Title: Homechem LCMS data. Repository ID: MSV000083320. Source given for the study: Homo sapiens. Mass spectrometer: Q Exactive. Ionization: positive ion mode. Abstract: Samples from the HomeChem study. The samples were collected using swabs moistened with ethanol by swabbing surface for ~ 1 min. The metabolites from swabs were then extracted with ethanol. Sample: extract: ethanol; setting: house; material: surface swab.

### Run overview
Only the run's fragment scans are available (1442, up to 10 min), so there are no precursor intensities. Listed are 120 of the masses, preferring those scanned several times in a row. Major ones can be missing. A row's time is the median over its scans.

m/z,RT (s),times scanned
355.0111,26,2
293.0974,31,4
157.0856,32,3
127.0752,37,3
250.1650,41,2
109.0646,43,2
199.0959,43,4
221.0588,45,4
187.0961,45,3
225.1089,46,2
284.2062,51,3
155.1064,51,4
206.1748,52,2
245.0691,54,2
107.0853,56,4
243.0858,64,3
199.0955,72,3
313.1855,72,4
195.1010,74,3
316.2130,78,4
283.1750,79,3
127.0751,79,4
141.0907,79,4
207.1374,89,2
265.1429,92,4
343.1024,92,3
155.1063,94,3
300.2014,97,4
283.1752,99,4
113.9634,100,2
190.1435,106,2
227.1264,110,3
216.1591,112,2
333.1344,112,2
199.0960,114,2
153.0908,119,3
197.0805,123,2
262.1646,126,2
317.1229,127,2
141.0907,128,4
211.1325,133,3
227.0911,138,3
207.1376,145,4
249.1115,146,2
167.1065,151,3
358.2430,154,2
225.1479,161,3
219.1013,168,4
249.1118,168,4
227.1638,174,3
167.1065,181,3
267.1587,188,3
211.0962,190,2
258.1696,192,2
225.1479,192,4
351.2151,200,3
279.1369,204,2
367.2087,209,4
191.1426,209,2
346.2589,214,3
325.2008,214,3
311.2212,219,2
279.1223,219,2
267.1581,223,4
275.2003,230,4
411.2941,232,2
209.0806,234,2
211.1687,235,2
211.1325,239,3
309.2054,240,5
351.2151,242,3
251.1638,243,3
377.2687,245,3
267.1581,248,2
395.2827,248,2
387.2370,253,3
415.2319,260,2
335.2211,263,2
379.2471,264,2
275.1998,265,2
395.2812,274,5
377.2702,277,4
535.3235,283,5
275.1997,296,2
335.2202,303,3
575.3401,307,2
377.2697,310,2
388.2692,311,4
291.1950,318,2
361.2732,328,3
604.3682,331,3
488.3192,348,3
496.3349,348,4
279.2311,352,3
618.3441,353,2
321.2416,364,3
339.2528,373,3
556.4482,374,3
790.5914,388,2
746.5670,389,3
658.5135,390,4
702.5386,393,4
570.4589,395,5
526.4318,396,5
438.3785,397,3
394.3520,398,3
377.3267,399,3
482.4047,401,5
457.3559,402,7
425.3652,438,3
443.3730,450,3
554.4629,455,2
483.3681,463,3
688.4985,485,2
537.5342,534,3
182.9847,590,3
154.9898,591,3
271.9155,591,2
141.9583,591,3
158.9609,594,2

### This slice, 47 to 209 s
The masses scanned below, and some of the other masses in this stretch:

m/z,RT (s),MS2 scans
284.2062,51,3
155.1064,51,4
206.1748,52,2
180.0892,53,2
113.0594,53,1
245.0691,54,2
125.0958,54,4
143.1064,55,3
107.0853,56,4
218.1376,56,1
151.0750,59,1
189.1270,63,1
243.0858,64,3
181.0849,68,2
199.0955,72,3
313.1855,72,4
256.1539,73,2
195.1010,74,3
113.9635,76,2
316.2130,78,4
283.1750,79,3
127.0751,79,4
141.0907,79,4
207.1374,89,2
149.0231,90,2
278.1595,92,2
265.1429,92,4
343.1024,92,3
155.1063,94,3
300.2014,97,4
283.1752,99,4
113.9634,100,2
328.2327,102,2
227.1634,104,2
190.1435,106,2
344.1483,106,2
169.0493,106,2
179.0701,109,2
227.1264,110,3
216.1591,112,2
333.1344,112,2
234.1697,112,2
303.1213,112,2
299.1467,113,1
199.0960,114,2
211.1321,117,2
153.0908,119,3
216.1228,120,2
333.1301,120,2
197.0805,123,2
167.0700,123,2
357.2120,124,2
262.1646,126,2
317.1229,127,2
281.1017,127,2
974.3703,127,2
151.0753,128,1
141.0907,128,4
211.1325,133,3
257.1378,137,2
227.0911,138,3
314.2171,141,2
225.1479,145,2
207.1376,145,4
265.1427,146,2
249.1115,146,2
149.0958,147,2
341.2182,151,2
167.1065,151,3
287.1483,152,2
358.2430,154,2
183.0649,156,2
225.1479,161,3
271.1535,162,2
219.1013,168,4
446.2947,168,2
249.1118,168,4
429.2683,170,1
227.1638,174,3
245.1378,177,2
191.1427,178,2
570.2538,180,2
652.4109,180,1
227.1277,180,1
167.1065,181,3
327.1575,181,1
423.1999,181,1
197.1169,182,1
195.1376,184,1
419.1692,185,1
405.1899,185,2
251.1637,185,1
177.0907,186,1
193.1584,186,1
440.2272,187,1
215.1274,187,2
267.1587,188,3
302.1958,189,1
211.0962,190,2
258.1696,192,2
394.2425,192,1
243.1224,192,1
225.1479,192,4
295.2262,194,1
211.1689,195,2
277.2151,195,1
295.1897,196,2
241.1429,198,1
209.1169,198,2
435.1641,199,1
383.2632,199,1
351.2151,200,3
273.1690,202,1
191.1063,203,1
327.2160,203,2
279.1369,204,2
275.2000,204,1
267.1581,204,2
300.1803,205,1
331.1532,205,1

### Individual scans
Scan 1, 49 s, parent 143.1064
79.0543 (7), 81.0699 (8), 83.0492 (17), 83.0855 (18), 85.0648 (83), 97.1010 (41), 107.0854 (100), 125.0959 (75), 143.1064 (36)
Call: Likely formula C8H14O2 ([M+H]+, ion C8H15O2+). Confidence 0.80.
Peaks:
  143.1064 = C8H15O2+ precursor
  107.0854 = C8H11+ (loss of 2 H2O)
  97.1010 = C7H13+ (loss of CH2O2)
  85.0648 = C5H9O+ (loss of C3H6O)
  83.0855 = C6H11+ (loss of C2H4O2)
  83.0492 = C5H7O+ (loss of C3H8O)
  81.0699 = C6H9+ (loss of C2H6O2)
  79.0543 = C6H7+

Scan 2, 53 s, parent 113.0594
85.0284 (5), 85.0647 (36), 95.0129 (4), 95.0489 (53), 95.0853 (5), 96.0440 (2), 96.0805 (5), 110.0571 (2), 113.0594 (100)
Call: Likely formula C6H8O2 ([M+H]+, ion C6H9O2+). Confidence 0.92.
Peaks:
  113.0594 = C6H9O2+ precursor
  95.0489 = C6H7O+ (loss of H2O)
  85.0647 = C5H9O+ (loss of CO)
  85.0284 = C4H5O2+ (loss of C2H4)
Chance of each structure for C6H8O2 [M+H]+:
  3-Methyl-1,2-cyclopentanedione, CC1CCC(=O)C1=O 13%
  4-methyl-2-oxopent-3-enal, CC(C)=CC(=O)C=O 6%
  2-methylpent-2-enedial, CC(C=O)=CCC=O 3%
  none of these 78%

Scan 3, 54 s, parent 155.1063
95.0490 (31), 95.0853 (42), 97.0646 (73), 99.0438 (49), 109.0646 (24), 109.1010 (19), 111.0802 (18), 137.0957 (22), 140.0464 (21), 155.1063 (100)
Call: Likely formula C9H14O2 ([M+H]+, ion C9H15O2+). Confidence 0.85.
Peaks:
  155.1063 = C9H15O2+ precursor
  137.0957 = C9H13O+ (loss of H2O)
  111.0802 = C7H11O+ (loss of C2H4O)
  109.1010 = C8H13+ (loss of CH2O2)
  109.0646 = C7H9O+ (loss of C2H6O)
  99.0438 = C5H7O2+ (loss of C4H8)
  97.0646 = C6H9O+ (loss of C3H6O)
  95.0853 = C7H11+ (loss of C2H4O2)
  95.0490 = C6H7O+ (loss of C3H8O)

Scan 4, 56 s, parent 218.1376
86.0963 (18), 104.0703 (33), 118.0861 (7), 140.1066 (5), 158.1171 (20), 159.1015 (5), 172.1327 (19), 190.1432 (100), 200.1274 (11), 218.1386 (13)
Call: Ion formula C10H20NO4+; adduct and structure open. Confidence 1.00.
Peaks:
  218.1386 = C10H20NO4+ precursor
  200.1274 = C10H18NO3+ (loss of H2O)
  190.1432 = C9H20NO3+ (loss of CO)
  172.1327 = C9H18NO2+ (loss of CH2O2)
  159.1015 = C8H15O3+ (loss of C2H5NO)
  158.1171 = C8H16NO2+ (loss of C2H4O2)
  140.1066 = C8H14NO+ (loss of C2H6O3)
  118.0861 = C5H12NO2+
  104.0703 = C4H10NO2+
  86.0963 = C5H12N+

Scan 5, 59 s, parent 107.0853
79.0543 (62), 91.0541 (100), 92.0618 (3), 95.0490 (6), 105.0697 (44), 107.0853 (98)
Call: Ion formula C8H11+; adduct and structure open. Confidence 1.00.
Peaks:
  107.0853 = C8H11+ precursor
  91.0541 = C7H7+ (loss of CH4)
  79.0543 = C6H7+ (loss of C2H4)

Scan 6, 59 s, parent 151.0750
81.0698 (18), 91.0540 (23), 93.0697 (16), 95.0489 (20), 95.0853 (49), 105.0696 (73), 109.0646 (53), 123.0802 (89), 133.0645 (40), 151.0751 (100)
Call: Ion formula C9H11O2+; adduct and structure open. Confidence 1.00.
Peaks:
  151.0751 = C9H11O2+ precursor
  133.0645 = C9H9O+ (loss of H2O)
  123.0802 = C8H11O+ (loss of CO)
  109.0646 = C7H9O+ (loss of C2H2O)
  105.0696 = C8H9+ (loss of CH2O2)
  95.0853 = C7H11+ (loss of C2O2)
  95.0489 = C6H7O+ (loss of C3H4O)
  93.0697 = C7H9+ (loss of C2H2O2)
  91.0540 = C7H7+ (loss of C2H4O2)
  81.0698 = C6H9+ (loss of C3H2O2)

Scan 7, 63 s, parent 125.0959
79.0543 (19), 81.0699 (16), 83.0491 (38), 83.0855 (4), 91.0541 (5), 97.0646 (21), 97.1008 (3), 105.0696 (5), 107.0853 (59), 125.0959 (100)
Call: Ion formula C8H13O+; adduct and structure open. Confidence 1.00. Class: Organooxygen compounds.
Peaks:
  107.0853 = C8H11+ (loss of H2O)
  97.1008 = C7H13+ (loss of CO)
  97.0646 = C6H9O+ (loss of C2H4)
  91.0541 = C7H7+
  83.0855 = C6H11+ (loss of C2H2O)
  83.0491 = C5H7O+ (loss of C3H6)
  81.0699 = C6H9+ (loss of C2H4O)
  79.0543 = C6H7+ (loss of C2H6O)

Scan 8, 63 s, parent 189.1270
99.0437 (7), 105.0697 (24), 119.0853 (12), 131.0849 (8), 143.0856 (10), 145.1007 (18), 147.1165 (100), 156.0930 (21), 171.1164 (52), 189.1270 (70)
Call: Ion formula C13H17O+; adduct and structure open. Confidence 1.00.
Peaks:
  189.1270 = C13H17O+ precursor
  171.1164 = C13H15+ (loss of H2O)
  156.0930 = C12H12+•
  147.1165 = C11H15+ (loss of C2H2O)
  145.1007 = C11H13+ (loss of C2H4O)
  143.0856 = C11H11+ (loss of C2H6O)
  131.0849 = C10H11+ (loss of C3H6O)
  119.0853 = C9H11+ (loss of C4H6O)
  105.0697 = C8H9+ (loss of C5H8O)

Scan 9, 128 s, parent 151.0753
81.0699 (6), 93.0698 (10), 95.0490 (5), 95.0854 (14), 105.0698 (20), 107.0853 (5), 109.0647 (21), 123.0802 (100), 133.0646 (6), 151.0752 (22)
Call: Ion formula C9H11O2+; adduct and structure open. May be an in-source fragment. Confidence 1.00.
Peaks:
  151.0752 = C9H11O2+ precursor
  133.0646 = C9H9O+ (loss of H2O)
  123.0802 = C8H11O+ (loss of CO)
  109.0647 = C7H9O+ (loss of C2H2O)
  107.0853 = C8H11+ (loss of CO2)
  105.0698 = C8H9+ (loss of CH2O2)
  95.0854 = C7H11+ (loss of C2O2)
  95.0490 = C6H7O+ (loss of C3H4O)
  93.0698 = C7H9+ (loss of C2H2O2)
  81.0699 = C6H9+ (loss of C3H2O2)

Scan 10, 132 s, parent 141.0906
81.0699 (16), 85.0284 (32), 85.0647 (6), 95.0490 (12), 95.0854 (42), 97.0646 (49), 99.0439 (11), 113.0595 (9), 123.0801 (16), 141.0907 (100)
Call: Ion formula C8H13O2+; adduct and structure open. May be an in-source fragment. Confidence 1.00.
Peaks:
  141.0907 = C8H13O2+ precursor
  123.0801 = C8H11O+ (loss of H2O)
  113.0595 = C6H9O2+ (loss of C2H4)
  99.0439 = C5H7O2+ (loss of C3H6)
  97.0646 = C6H9O+ (loss of C2H4O)
  95.0854 = C7H11+ (loss of CH2O2)
  95.0490 = C6H7O+ (loss of C2H6O)
  85.0647 = C5H9O+ (loss of C3H4O)
  85.0284 = C4H5O2+ (loss of C4H8)
  81.0699 = C6H9+ (loss of C2H4O2)

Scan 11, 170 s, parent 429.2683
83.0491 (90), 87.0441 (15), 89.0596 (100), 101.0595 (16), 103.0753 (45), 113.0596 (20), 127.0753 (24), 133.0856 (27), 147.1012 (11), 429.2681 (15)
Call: Likely formula C19H40O10 ([M+H]+, ion C19H41O10+). Confidence 0.95.
Peaks:
  429.2681 = C19H41O10+ precursor
  147.1012 = C7H15O3+
  133.0856 = C6H13O3+
  127.0753 = C7H11O2+
  113.0596 = C6H9O2+
  103.0753 = C5H11O2+
  101.0595 = C5H9O2+
  89.0596 = C4H9O2+
  87.0441 = C4H7O2+
  83.0491 = C5H7O+
Chance of each structure for C19H40O10 [M+H]+:
  nonaethylene glycol monomethyl ether, COCCOCCOCCOCCOCCOCCOCCOCCOCCO 21%
  none of these 79%

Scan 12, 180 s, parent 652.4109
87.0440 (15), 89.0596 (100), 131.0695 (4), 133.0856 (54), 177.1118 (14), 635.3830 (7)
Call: [M+NH4]+ of C28H58O15. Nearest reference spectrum HO-PEG14-OH, OCCOCCOCCOCCOCCOCCOCCOCCOCCOCCOCCOCCOCCOCCO; the fit is partial, so an isomer is as likely.
Peaks:
  177.1118 = C8H17O4+
  133.0856 = C6H13O3+
  131.0695 = C6H11O3+
  89.0596 = C4H9O2+
  87.0440 = C4H7O2+

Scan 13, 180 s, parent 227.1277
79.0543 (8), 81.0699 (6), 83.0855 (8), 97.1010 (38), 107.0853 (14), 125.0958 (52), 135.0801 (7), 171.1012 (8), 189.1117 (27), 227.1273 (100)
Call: Ion formula C12H19O4+; adduct and structure open. May be an in-source fragment. Confidence 1.00.
Peaks:
  227.1273 = C12H19O4+ precursor
  189.1117 = C9H17O4+ (loss of C3H2)
  171.1012 = C9H15O3+ (loss of C3H4O)
  135.0801 = C9H11O+ (loss of C3H8O3)
  107.0853 = C8H11+
  97.1010 = C7H13+
  83.0855 = C6H11+
  81.0699 = C6H9+
  79.0543 = C6H7+

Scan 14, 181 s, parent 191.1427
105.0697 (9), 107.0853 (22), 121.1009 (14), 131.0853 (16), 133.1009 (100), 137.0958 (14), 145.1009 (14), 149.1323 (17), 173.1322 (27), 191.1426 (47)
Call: Ion formula C13H19O+; adduct and structure open. Confidence 1.00.
Peaks:
  191.1426 = C13H19O+ precursor
  173.1322 = C13H17+ (loss of H2O)
  149.1323 = C11H17+ (loss of C2H2O)
  145.1009 = C11H13+ (loss of C2H6O)
  137.0958 = C9H13O+ (loss of C4H6)
  133.1009 = C10H13+ (loss of C3H6O)
  131.0853 = C10H11+ (loss of C3H8O)
  121.1009 = C9H13+ (loss of C4H6O)
  107.0853 = C8H11+ (loss of C5H8O)
  105.0697 = C8H9+ (loss of C5H10O)

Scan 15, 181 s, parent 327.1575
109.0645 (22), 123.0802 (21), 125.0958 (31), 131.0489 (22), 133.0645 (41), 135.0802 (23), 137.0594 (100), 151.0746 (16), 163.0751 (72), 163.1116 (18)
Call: Ion formula C20H23O4+; adduct and structure open. Confidence 1.00.
Peaks:
  163.1116 = C11H15O+
  163.0751 = C10H11O2+
  151.0746 = C9H11O2+
  137.0594 = C8H9O2+
  135.0802 = C9H11O+
  133.0645 = C9H9O+
  131.0489 = C9H7O+
  123.0802 = C8H11O+
  109.0645 = C7H9O+

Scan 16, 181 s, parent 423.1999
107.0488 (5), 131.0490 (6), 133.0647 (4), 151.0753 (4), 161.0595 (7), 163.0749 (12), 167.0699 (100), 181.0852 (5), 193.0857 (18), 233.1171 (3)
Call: Ion formula C22H31O8+; adduct and structure open. Confidence 1.00. Class: Dibenzylbutane lignans.
Peaks:
  193.0857 = C11H13O3+
  181.0852 = C10H13O3+
  167.0699 = C9H11O3+
  163.0749 = C10H11O2+
  161.0595 = C10H9O2+
  133.0647 = C9H9O+
  131.0490 = C9H7O+
  107.0488 = C7H7O+

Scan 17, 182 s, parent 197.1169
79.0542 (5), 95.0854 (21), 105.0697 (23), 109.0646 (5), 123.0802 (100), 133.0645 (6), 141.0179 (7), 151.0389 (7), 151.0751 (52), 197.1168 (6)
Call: Ion formula C11H17O3+; adduct and structure open. Confidence 1.00.
Peaks:
  197.1168 = C11H17O3+ precursor
  151.0751 = C9H11O2+ (loss of C2H6O)
  133.0645 = C9H9O+
  123.0802 = C8H11O+ (loss of C3H6O2)
  109.0646 = C7H9O+ (loss of C4H8O2)
  105.0697 = C8H9+ (loss of C3H8O3)
  95.0854 = C7H11+
  79.0542 = C6H7+

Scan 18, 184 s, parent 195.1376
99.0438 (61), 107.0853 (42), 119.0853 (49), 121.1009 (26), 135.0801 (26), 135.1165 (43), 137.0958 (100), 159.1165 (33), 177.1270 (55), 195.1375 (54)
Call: Ion formula C12H19O2+; adduct and structure open. Confidence 1.00.
Peaks:
  195.1375 = C12H19O2+ precursor
  177.1270 = C12H17O+ (loss of H2O)
  159.1165 = C12H15+ (loss of 2 H2O)
  137.0958 = C9H13O+ (loss of C3H6O)
  135.1165 = C10H15+ (loss of C2H4O2)
  135.0801 = C9H11O+ (loss of C3H8O)
  121.1009 = C9H13+ (loss of C3H6O2)
  119.0853 = C9H11+ (loss of C3H8O2)
  107.0853 = C8H11+ (loss of C4H8O2)
  99.0438 = C5H7O2+ (loss of C7H12)

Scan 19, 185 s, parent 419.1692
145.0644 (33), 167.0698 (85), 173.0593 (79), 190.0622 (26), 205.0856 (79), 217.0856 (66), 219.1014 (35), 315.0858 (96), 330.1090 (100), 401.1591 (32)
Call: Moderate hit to syringaresinol, COc1cc(C2OCC3C(c4cc(OC)c(O)c(OC)c4)OCC23)cc(OC)c1O; C22H26O8 as [M+H]+. The formula is firmer than the structure.
Peaks:
  330.1090 = C18H18O6+•
  315.0858 = C17H15O6+
  217.0856 = C13H13O3+
  205.0856 = C12H13O3+
  190.0622 = C11H10O3+•
  173.0593 = C11H9O2+
  167.0698 = C9H11O3+
  145.0644 = C10H9O+

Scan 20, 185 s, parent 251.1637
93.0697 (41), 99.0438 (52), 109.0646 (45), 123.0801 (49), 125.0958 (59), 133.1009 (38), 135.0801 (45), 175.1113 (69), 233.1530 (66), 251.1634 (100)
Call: Likely formula C15H22O3 ([M+H]+, ion C15H23O3+). Confidence 0.80.
Peaks:
  251.1634 = C15H23O3+ precursor
  233.1530 = C15H21O2+ (loss of H2O)
  175.1113 = C12H15O+ (loss of C3H8O2)
  135.0801 = C9H11O+
  133.1009 = C10H13+
  123.0801 = C8H11O+
  109.0646 = C7H9O+
  99.0438 = C5H7O2+
  93.0697 = C7H9+

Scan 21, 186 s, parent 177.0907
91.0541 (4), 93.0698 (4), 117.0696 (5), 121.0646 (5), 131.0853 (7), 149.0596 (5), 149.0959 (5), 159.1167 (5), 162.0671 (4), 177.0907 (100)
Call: Ion formula C11H13O2+; adduct and structure open. Confidence 0.99.
Peaks:
  177.0907 = C11H13O2+ precursor
  162.0671 = C10H10O2+•
  149.0959 = C10H13O+ (loss of CO)
  149.0596 = C9H9O2+ (loss of C2H4)
  131.0853 = C10H11+ (loss of CH2O2)
  121.0646 = C8H9O+ (loss of C3H4O)
  117.0696 = C9H9+ (loss of C2H4O2)
  93.0698 = C7H9+ (loss of C4H4O2)
  91.0541 = C7H7+ (loss of C4H6O2)

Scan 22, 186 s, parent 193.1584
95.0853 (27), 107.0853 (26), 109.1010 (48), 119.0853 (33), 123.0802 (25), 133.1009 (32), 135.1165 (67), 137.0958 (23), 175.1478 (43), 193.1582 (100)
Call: Ion formula C13H21O+; adduct and structure open. Confidence 1.00.
Peaks:
  193.1582 = C13H21O+ precursor
  175.1478 = C13H19+ (loss of H2O)
  137.0958 = C9H13O+ (loss of C4H8)
  135.1165 = C10H15+ (loss of C3H6O)
  133.1009 = C10H13+ (loss of C3H8O)
  123.0802 = C8H11O+ (loss of C5H10)
  119.0853 = C9H11+ (loss of C4H10O)
  109.1010 = C8H13+ (loss of C5H8O)
  107.0853 = C8H11+ (loss of C5H10O)
  95.0853 = C7H11+ (loss of C6H10O)

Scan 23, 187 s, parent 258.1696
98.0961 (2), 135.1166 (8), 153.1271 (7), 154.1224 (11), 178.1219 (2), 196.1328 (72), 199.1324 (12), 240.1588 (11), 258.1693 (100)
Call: Likely formula C13H23NO4 ([M+H]+, ion C13H24NO4+). Confidence 0.86.
Peaks:
  258.1693 = C13H24NO4+ precursor
  240.1588 = C13H22NO3+ (loss of H2O)
  199.1324 = C11H19O3+ (loss of C2H5NO)
  196.1328 = C11H18NO2+ (loss of C2H6O2)
  154.1224 = C9H16NO+
  153.1271 = C10H17O+
  135.1166 = C10H15+

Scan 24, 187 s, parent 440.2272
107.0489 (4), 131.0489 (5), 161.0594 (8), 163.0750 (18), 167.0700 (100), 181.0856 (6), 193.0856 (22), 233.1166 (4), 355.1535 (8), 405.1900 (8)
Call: [M+NH4]+ of C22H30O8; best candidate, uncertain: 5,5'-Dimethoxysecoisolariciresinol, COc1cc(CC(CO)C(CO)Cc2cc(OC)c(O)c(OC)c2)cc(OC)c1O. Confidence 0.54. Class: Dibenzylbutane lignans.
Peaks:
  405.1900 = C22H29O7+ (loss of H2O + NH3)
  355.1535 = C21H23O5+
  233.1166 = C14H17O3+
  193.0856 = C11H13O3+
  181.0856 = C10H13O3+
  167.0700 = C9H11O3+
  163.0750 = C10H11O2+
  161.0594 = C10H9O2+
  131.0489 = C9H7O+
  107.0489 = C7H7O+
Chance of each structure for C22H30O8 [M+NH4]+:
  5,5'-Dimethoxysecoisolariciresinol, COc1cc(CC(CO)C(CO)Cc2cc(OC)c(O)c(OC)c2)cc(OC)c1O 54%
  none of these 46%

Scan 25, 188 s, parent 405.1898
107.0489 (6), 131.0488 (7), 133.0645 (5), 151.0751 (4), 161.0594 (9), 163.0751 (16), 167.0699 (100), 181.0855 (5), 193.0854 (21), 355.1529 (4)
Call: Elutes with scan 24, and together they fit one molecule, C22H30O8, as [M+NH4]+ there and [M+H-H2O]+ here. So this ion is probably C22H29O7+.
Peaks:
  193.0854 = C11H13O3+
  181.0855 = C10H13O3+
  167.0699 = C9H11O3+
  163.0751 = C10H11O2+
  161.0594 = C10H9O2+
  133.0645 = C9H9O+
  131.0488 = C9H7O+
  107.0489 = C7H7O+

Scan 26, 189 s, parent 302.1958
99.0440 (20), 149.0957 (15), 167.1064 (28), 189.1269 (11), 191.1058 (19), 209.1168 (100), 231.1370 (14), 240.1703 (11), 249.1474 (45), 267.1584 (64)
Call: Ion formula C15H28NO5+; adduct and structure open. Confidence 1.00.
Peaks:
  267.1584 = C15H23O4+ (loss of H2O + NH3)
  249.1474 = C15H21O3+ (loss of 2 H2O + NH3)
  231.1370 = C15H19O2+
  209.1168 = C12H17O3+
  191.1058 = C12H15O2+
  189.1269 = C13H17O+
  167.1064 = C10H15O2+
  149.0957 = C10H13O+
  99.0440 = C5H7O2+

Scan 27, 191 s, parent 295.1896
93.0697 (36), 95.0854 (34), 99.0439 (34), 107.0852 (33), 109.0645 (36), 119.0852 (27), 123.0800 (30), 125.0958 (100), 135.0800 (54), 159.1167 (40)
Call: Likely formula C17H26O4 ([M+H]+, ion C17H27O4+). Confidence 0.81.
Peaks:
  159.1167 = C12H15+
  135.0800 = C9H11O+
  123.0800 = C8H11O+
  119.0852 = C9H11+
  109.0645 = C7H9O+
  107.0852 = C8H11+
  99.0439 = C5H7O2+
  95.0854 = C7H11+
  93.0697 = C7H9+

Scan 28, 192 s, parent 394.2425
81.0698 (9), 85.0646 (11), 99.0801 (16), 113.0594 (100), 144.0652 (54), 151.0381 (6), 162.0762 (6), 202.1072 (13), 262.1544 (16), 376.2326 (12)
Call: Level 4: C18H36NO8+.
Peaks:
  376.2326 = C18H34NO7+ (loss of H2O)
  202.1072 = C9H16NO4+
  162.0762 = C6H12NO4+
  151.0381 = C8H7O3+
  144.0652 = C6H10NO3+
  113.0594 = C6H9O2+
  99.0801 = C6H11O+
  85.0646 = C5H9O+
  81.0698 = C6H9+

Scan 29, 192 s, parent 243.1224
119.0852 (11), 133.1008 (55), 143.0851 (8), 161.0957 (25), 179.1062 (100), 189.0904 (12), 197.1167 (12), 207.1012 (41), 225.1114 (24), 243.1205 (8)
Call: Likely formula C12H18O5 ([M+H]+, ion C12H19O5+). Confidence 0.83.
Peaks:
  243.1205 = C12H19O5+ precursor
  225.1114 = C12H17O4+ (loss of H2O)
  207.1012 = C12H15O3+ (loss of 2 H2O)
  197.1167 = C11H17O3+ (loss of CH2O2)
  189.0904 = C12H13O2+ (loss of 3 H2O)
  179.1062 = C11H15O2+ (loss of CH2O2 + H2O)
  161.0957 = C11H13O+
  143.0851 = C11H11+
  133.1008 = C10H13+
  119.0852 = C9H11+

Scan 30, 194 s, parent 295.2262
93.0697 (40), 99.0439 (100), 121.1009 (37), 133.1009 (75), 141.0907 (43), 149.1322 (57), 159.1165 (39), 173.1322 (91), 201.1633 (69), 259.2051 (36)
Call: Ion formula C18H31O3+; adduct and structure open. Confidence 1.00.
Peaks:
  259.2051 = C18H27O+ (loss of 2 H2O)
  201.1633 = C15H21+
  159.1165 = C12H15+
  149.1322 = C11H17+
  141.0907 = C8H13O2+
  133.1009 = C10H13+
  121.1009 = C9H13+
  99.0439 = C5H7O2+
  93.0697 = C7H9+

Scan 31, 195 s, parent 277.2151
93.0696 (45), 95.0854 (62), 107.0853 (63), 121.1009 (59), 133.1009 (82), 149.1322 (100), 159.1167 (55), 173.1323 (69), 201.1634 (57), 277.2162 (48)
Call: Ion formula C18H29O2+; adduct and structure open. Confidence 1.00.
Peaks:
  277.2162 = C18H29O2+ precursor
  201.1634 = C15H21+ (loss of C3H8O2)
  173.1323 = C13H17+
  159.1167 = C12H15+
  149.1322 = C11H17+
  133.1009 = C10H13+
  121.1009 = C9H13+
  107.0853 = C8H11+
  95.0854 = C7H11+
  93.0696 = C7H9+

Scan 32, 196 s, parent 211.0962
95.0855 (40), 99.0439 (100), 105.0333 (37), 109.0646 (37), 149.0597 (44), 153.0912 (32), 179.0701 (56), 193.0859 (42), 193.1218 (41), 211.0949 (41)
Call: Ion formula C11H15O4+; adduct and structure open. Confidence 1.00.
Peaks:
  211.0949 = C11H15O4+ precursor
  193.0859 = C11H13O3+ (loss of H2O)
  179.0701 = C10H11O3+ (loss of CH4O)
  153.0912 = C9H13O2+ (loss of C2H2O2)
  149.0597 = C9H9O2+ (loss of C2H6O2)
  109.0646 = C7H9O+
  105.0333 = C7H5O+
  99.0439 = C5H7O2+
  95.0855 = C7H11+

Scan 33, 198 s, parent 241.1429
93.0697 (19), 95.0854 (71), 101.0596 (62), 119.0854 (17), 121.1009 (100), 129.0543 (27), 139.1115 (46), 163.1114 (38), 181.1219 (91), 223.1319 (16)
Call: Ion formula C13H21O4+; adduct and structure open. Confidence 0.99.
Peaks:
  223.1319 = C13H19O3+ (loss of H2O)
  181.1219 = C11H17O2+ (loss of C2H4O2)
  163.1114 = C11H15O+ (loss of C2H6O3)
  139.1115 = C9H15O+
  129.0543 = C6H9O3+
  121.1009 = C9H13+
  119.0854 = C9H11+
  101.0596 = C5H9O2+
  95.0854 = C7H11+
  93.0697 = C7H9+

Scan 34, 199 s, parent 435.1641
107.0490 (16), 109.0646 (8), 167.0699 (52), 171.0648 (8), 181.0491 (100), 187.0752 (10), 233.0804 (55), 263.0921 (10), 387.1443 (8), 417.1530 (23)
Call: Likely formula C22H26O9 ([M+H]+, ion C22H27O9+). Confidence 0.94.
Peaks:
  417.1530 = C22H25O8+ (loss of H2O)
  387.1443 = C21H23O7+ (loss of CH4O2)
  233.0804 = C13H13O4+
  187.0752 = C12H11O2+
  181.0491 = C9H9O4+
  171.0648 = C8H11O4+
  167.0699 = C9H11O3+
  109.0646 = C7H9O+
  107.0490 = C7H7O+
Chance of each structure for C22H26O9 [M+H]+:
  Ciwujiatone, COc1cc(C(=O)C2COC(c3cc(OC)c(O)c(OC)c3)C2CO)cc(OC)c1O 45%
  none of these 55%

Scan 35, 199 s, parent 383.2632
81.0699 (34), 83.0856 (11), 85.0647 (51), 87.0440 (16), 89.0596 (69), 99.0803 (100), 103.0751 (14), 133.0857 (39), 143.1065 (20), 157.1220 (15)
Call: Likely formula C18H38O8 ([M+H]+, ion C18H39O8+). Confidence 0.93.
Peaks:
  157.1220 = C9H17O2+
  143.1065 = C8H15O2+
  133.0857 = C6H13O3+
  103.0751 = C5H11O2+
  99.0803 = C6H11O+
  89.0596 = C4H9O2+
  87.0440 = C4H7O2+
  85.0647 = C5H9O+
  83.0856 = C6H11+
  81.0699 = C6H9+

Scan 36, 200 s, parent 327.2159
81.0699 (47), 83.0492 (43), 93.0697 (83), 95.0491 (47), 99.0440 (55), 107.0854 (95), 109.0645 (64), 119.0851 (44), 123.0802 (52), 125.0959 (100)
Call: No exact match. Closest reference: Sterebin A, CC(=O)C=CC1C(C)(O)C(O)C(O)C2C(C)(C)CCCC21C ([M+H]+ 311.2217), shifted by +15.9949 (+O). Ion C18H31O5+, neutral C18H30O5. The scaffold is a hypothesis.
Peaks:
  123.0802 = C8H11O+
  119.0851 = C9H11+
  109.0645 = C7H9O+
  107.0854 = C8H11+
  99.0440 = C5H7O2+
  95.0491 = C6H7O+
  93.0697 = C7H9+
  83.0492 = C5H7O+
  81.0699 = C6H9+

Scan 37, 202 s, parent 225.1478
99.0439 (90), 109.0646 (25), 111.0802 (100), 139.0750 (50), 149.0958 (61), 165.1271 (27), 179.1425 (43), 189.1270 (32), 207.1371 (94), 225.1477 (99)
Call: Likely formula C13H20O3 ([M+H]+, ion C13H21O3+). Confidence 0.88.
Peaks:
  225.1477 = C13H21O3+ precursor
  207.1371 = C13H19O2+ (loss of H2O)
  189.1270 = C13H17O+ (loss of 2 H2O)
  179.1425 = C12H19O+ (loss of CH2O2)
  165.1271 = C11H17O+ (loss of C2H4O2)
  149.0958 = C10H13O+ (loss of C3H8O2)
  139.0750 = C8H11O2+ (loss of C5H10O)
  111.0802 = C7H11O+
  109.0646 = C7H9O+
  99.0439 = C5H7O2+

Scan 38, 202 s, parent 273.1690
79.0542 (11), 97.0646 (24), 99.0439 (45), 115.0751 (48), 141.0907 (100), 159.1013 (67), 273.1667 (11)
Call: Ion formula probably C14H25O5+. This ion alone may not settle the call. Confidence 0.85.
Peaks:
  273.1667 = C14H25O5+ precursor
  159.1013 = C8H15O3+
  141.0907 = C8H13O2+
  115.0751 = C6H11O2+
  99.0439 = C5H7O2+
  97.0646 = C6H9O+
  79.0542 = C6H7+

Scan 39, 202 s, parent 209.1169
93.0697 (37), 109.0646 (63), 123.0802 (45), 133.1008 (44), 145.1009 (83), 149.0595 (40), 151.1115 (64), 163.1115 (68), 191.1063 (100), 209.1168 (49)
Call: Ion formula C12H17O3+; adduct and structure open. Confidence 1.00.
Peaks:
  209.1168 = C12H17O3+ precursor
  191.1063 = C12H15O2+ (loss of H2O)
  163.1115 = C11H15O+ (loss of CH2O2)
  151.1115 = C10H15O+ (loss of C2H2O2)
  149.0595 = C9H9O2+ (loss of C3H8O)
  145.1009 = C11H13+ (loss of CH2O2 + H2O)
  133.1008 = C10H13+ (loss of C2H4O3)
  123.0802 = C8H11O+ (loss of C4H6O2)
  109.0646 = C7H9O+
  93.0697 = C7H9+

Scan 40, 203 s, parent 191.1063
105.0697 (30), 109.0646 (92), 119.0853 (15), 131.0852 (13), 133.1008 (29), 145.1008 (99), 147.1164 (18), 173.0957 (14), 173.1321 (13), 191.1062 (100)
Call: Ion formula C12H15O2+; adduct and structure open. Confidence 1.00.
Peaks:
  191.1062 = C12H15O2+ precursor
  173.0957 = C12H13O+ (loss of H2O)
  147.1164 = C11H15+ (loss of CO2)
  145.1008 = C11H13+ (loss of CH2O2)
  133.1008 = C10H13+ (loss of C2H2O2)
  131.0852 = C10H11+ (loss of C2H4O2)
  119.0853 = C9H11+ (loss of C3H4O2)
  109.0646 = C7H9O+ (loss of C5H6O)
  105.0697 = C8H9+ (loss of C4H6O2)

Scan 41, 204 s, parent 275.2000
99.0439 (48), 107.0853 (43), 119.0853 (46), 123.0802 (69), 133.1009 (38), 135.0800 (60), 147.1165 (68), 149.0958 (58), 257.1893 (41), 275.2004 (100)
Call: Ion formula C18H27O2+; adduct and structure open. Confidence 1.00.
Peaks:
  275.2004 = C18H27O2+ precursor
  257.1893 = C18H25O+ (loss of H2O)
  149.0958 = C10H13O+
  147.1165 = C11H15+
  135.0800 = C9H11O+
  133.1009 = C10H13+
  123.0802 = C8H11O+
  119.0853 = C9H11+
  107.0853 = C8H11+
  99.0439 = C5H7O2+

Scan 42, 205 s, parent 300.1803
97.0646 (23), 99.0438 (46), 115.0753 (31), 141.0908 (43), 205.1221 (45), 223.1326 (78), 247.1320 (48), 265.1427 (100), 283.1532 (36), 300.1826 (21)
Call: Likely formula C15H22O5 ([M+NH4]+, ion C15H26NO5+). Confidence 0.85.
Peaks:
  300.1826 = C15H26NO5+ precursor
  283.1532 = C15H23O5+ (loss of NH3)
  265.1427 = C15H21O4+ (loss of H2O + NH3)
  247.1320 = C15H19O3+ (loss of 2 H2O + NH3)
  223.1326 = C13H19O3+ (loss of C2H7NO2)
  205.1221 = C13H17O2+
  141.0908 = C8H13O2+
  115.0753 = C6H11O2+
  99.0438 = C5H7O2+
  97.0646 = C6H9O+

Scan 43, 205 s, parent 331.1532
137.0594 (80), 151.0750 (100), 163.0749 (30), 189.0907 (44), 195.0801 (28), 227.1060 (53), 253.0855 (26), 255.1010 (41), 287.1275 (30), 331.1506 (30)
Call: Ion formula C19H23O5+; adduct and structure open. Confidence 1.00.
Peaks:
  331.1506 = C19H23O5+ precursor
  287.1275 = C17H19O4+ (loss of C2H4O)
  255.1010 = C16H15O3+ (loss of C3H8O2)
  253.0855 = C16H13O3+
  227.1060 = C15H15O2+
  195.0801 = C14H11O+
  189.0907 = C12H13O2+
  163.0749 = C10H11O2+
  151.0750 = C9H11O2+
  137.0594 = C8H9O2+

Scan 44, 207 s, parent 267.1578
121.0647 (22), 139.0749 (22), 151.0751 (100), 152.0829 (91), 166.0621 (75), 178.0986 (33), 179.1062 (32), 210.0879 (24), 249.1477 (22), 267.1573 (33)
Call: Ion formula C15H23O4+; adduct and structure open. Confidence 1.00.
Peaks:
  267.1573 = C15H23O4+ precursor
  249.1477 = C15H21O3+ (loss of H2O)
  210.0879 = C11H14O4+•
  179.1062 = C11H15O2+ (loss of C4H8O2)
  178.0986 = C11H14O2+•
  166.0621 = C9H10O3+•
  152.0829 = C9H12O2+•
  151.0751 = C9H11O2+
  139.0749 = C8H11O2+
  121.0647 = C8H9O+

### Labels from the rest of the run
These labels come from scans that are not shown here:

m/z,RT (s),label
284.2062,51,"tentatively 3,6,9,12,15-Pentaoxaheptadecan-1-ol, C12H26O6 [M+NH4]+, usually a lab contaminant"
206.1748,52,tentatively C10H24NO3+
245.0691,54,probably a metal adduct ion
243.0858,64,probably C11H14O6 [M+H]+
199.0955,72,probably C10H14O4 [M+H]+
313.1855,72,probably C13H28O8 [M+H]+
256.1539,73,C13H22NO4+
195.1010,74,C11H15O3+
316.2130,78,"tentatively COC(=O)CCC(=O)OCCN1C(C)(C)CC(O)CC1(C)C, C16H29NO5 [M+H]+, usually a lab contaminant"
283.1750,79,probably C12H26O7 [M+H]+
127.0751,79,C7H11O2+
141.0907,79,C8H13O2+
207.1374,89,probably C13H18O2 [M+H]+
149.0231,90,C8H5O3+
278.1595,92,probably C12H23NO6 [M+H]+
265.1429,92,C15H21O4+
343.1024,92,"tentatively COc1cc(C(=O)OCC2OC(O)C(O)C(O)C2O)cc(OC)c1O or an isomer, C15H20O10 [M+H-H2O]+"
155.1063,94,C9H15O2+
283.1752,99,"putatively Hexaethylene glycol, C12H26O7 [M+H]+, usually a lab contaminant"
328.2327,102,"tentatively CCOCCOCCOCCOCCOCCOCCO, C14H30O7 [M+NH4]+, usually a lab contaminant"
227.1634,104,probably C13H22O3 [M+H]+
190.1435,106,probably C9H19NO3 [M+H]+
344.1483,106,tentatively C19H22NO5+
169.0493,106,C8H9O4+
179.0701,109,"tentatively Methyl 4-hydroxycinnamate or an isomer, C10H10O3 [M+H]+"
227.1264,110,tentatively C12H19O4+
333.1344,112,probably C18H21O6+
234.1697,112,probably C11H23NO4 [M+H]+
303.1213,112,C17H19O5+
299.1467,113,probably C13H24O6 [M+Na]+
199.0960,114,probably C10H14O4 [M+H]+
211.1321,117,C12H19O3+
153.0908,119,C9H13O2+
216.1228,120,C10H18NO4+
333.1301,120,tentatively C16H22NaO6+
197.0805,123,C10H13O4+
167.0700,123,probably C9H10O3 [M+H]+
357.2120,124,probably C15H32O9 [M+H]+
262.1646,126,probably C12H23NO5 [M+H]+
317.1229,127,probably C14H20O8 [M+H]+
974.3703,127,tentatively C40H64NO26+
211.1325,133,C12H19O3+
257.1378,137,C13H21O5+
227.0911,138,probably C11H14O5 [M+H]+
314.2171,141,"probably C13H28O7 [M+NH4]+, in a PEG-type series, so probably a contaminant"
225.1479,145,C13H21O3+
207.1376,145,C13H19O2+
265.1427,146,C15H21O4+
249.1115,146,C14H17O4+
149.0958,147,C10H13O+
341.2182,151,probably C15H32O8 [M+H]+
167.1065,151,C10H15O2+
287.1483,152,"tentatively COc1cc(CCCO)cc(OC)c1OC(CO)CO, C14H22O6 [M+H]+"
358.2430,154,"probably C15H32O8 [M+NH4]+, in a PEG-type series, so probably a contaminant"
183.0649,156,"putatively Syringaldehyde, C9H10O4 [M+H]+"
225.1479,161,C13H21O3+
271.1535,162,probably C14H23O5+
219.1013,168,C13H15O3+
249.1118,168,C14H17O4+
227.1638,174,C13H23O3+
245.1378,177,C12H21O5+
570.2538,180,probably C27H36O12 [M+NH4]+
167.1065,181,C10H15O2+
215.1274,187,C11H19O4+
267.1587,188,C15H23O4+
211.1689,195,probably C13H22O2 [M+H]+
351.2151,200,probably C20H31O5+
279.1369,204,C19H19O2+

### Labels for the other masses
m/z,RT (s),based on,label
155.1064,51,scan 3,probably C9H14O2 [M+H]+
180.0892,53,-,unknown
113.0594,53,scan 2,probably C6H8O2 [M+H]+
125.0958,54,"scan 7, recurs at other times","C8H13O+ (perhaps background, or a peak's tail)"
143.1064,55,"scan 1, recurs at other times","probably C8H14O2 [M+H]+ (perhaps background, or a peak's tail)"
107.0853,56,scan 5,C8H11+
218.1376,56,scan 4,C10H20NO4+
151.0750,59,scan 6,C9H11O2+
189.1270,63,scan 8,C13H17O+
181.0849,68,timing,probably [M+H-H2O]+ of the molecule that gives 199.0955 (C10H14O4)
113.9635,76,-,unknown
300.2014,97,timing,"probably [M+NH4]+ of the molecule that gives 283.1752 (putatively Hexaethylene glycol), usually a lab contaminant"
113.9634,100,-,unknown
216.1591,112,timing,probably [M+H-H2O]+ of the molecule that gives 234.1697 (C11H23NO4)
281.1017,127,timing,probably [M+H-2H2O]+ of the molecule that gives 317.1229 (C14H20O8)
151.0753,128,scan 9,C9H11O2+
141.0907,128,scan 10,C8H13O2+
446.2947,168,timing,probably [M+NH4]+ of the molecule that gives 429.2683 (C19H40O10)
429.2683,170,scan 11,probably C19H40O10 [M+H]+
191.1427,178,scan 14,C13H19O+
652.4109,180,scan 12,"tentatively HO-PEG14-OH or an isomer, C28H58O15 [M+NH4]+, usually a lab contaminant"
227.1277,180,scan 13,C12H19O4+
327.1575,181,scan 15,C20H23O4+
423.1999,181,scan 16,C22H31O8+
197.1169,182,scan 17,C11H17O3+
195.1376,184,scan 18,C12H19O2+
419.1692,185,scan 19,"tentatively syringaresinol or an isomer, C22H26O8 [M+H]+"
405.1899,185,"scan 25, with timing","probably [M+H-H2O]+ of the molecule that gives 440.2272 (tentatively 5,5'-Dimethoxysecoisolariciresinol)"
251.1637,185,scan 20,probably C15H22O3 [M+H]+
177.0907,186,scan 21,C11H13O2+
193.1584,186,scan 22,C13H21O+
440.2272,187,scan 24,"tentatively 5,5'-Dimethoxysecoisolariciresinol, C22H30O8 [M+NH4]+"
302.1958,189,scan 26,C15H28NO5+
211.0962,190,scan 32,C11H15O4+
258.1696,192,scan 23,probably C13H23NO4 [M+H]+
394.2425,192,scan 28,C18H36NO8+
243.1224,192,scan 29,probably C12H18O5 [M+H]+
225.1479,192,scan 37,probably C13H20O3 [M+H]+
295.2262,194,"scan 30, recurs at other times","C18H31O3+ (perhaps background, or a peak's tail)"
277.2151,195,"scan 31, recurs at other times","C18H29O2+ (perhaps background, or a peak's tail)"
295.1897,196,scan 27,probably C17H26O4 [M+H]+
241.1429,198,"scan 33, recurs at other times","C13H21O4+ (perhaps background, or a peak's tail)"
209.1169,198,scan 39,C12H17O3+
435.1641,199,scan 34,probably C22H26O9 [M+H]+
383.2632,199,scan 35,probably C18H38O8 [M+H]+
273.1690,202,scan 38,tentatively C14H25O5+
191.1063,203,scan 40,C12H15O2+
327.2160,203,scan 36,probably C18H30O5 [M+H]+
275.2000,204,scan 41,C18H27O2+
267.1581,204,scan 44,C15H23O4+
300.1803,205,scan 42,probably C15H22O5 [M+NH4]+
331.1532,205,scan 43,C19H23O5+

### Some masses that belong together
- At 72 s, 2 masses probably come from one molecule, C10H14O4: 199.0955 [M+H]+ and 181.0849 [M+H-H2O]+.
- At 99 s, 2 masses probably come from one molecule, putatively Hexaethylene glycol (C12H26O7), usually a lab contaminant: 283.1752 [M+H]+ and 300.2014 [M+NH4]+.
- At 112 s, 2 masses probably come from one molecule, C11H23NO4: 234.1697 [M+H]+ and 216.1591 [M+H-H2O]+.
- At 127 s, 2 masses probably come from one molecule, C14H20O8: 317.1229 [M+H]+ and 281.1017 [M+H-2H2O]+.
- At 170 s, 2 masses probably come from one molecule, C19H40O10: 429.2683 [M+H]+ and 446.2947 [M+NH4]+.
- At 187 s, 2 masses probably come from one molecule, tentatively 5,5'-Dimethoxysecoisolariciresinol (C22H30O8): 440.2272 [M+NH4]+ and 405.1899 [M+H-H2O]+.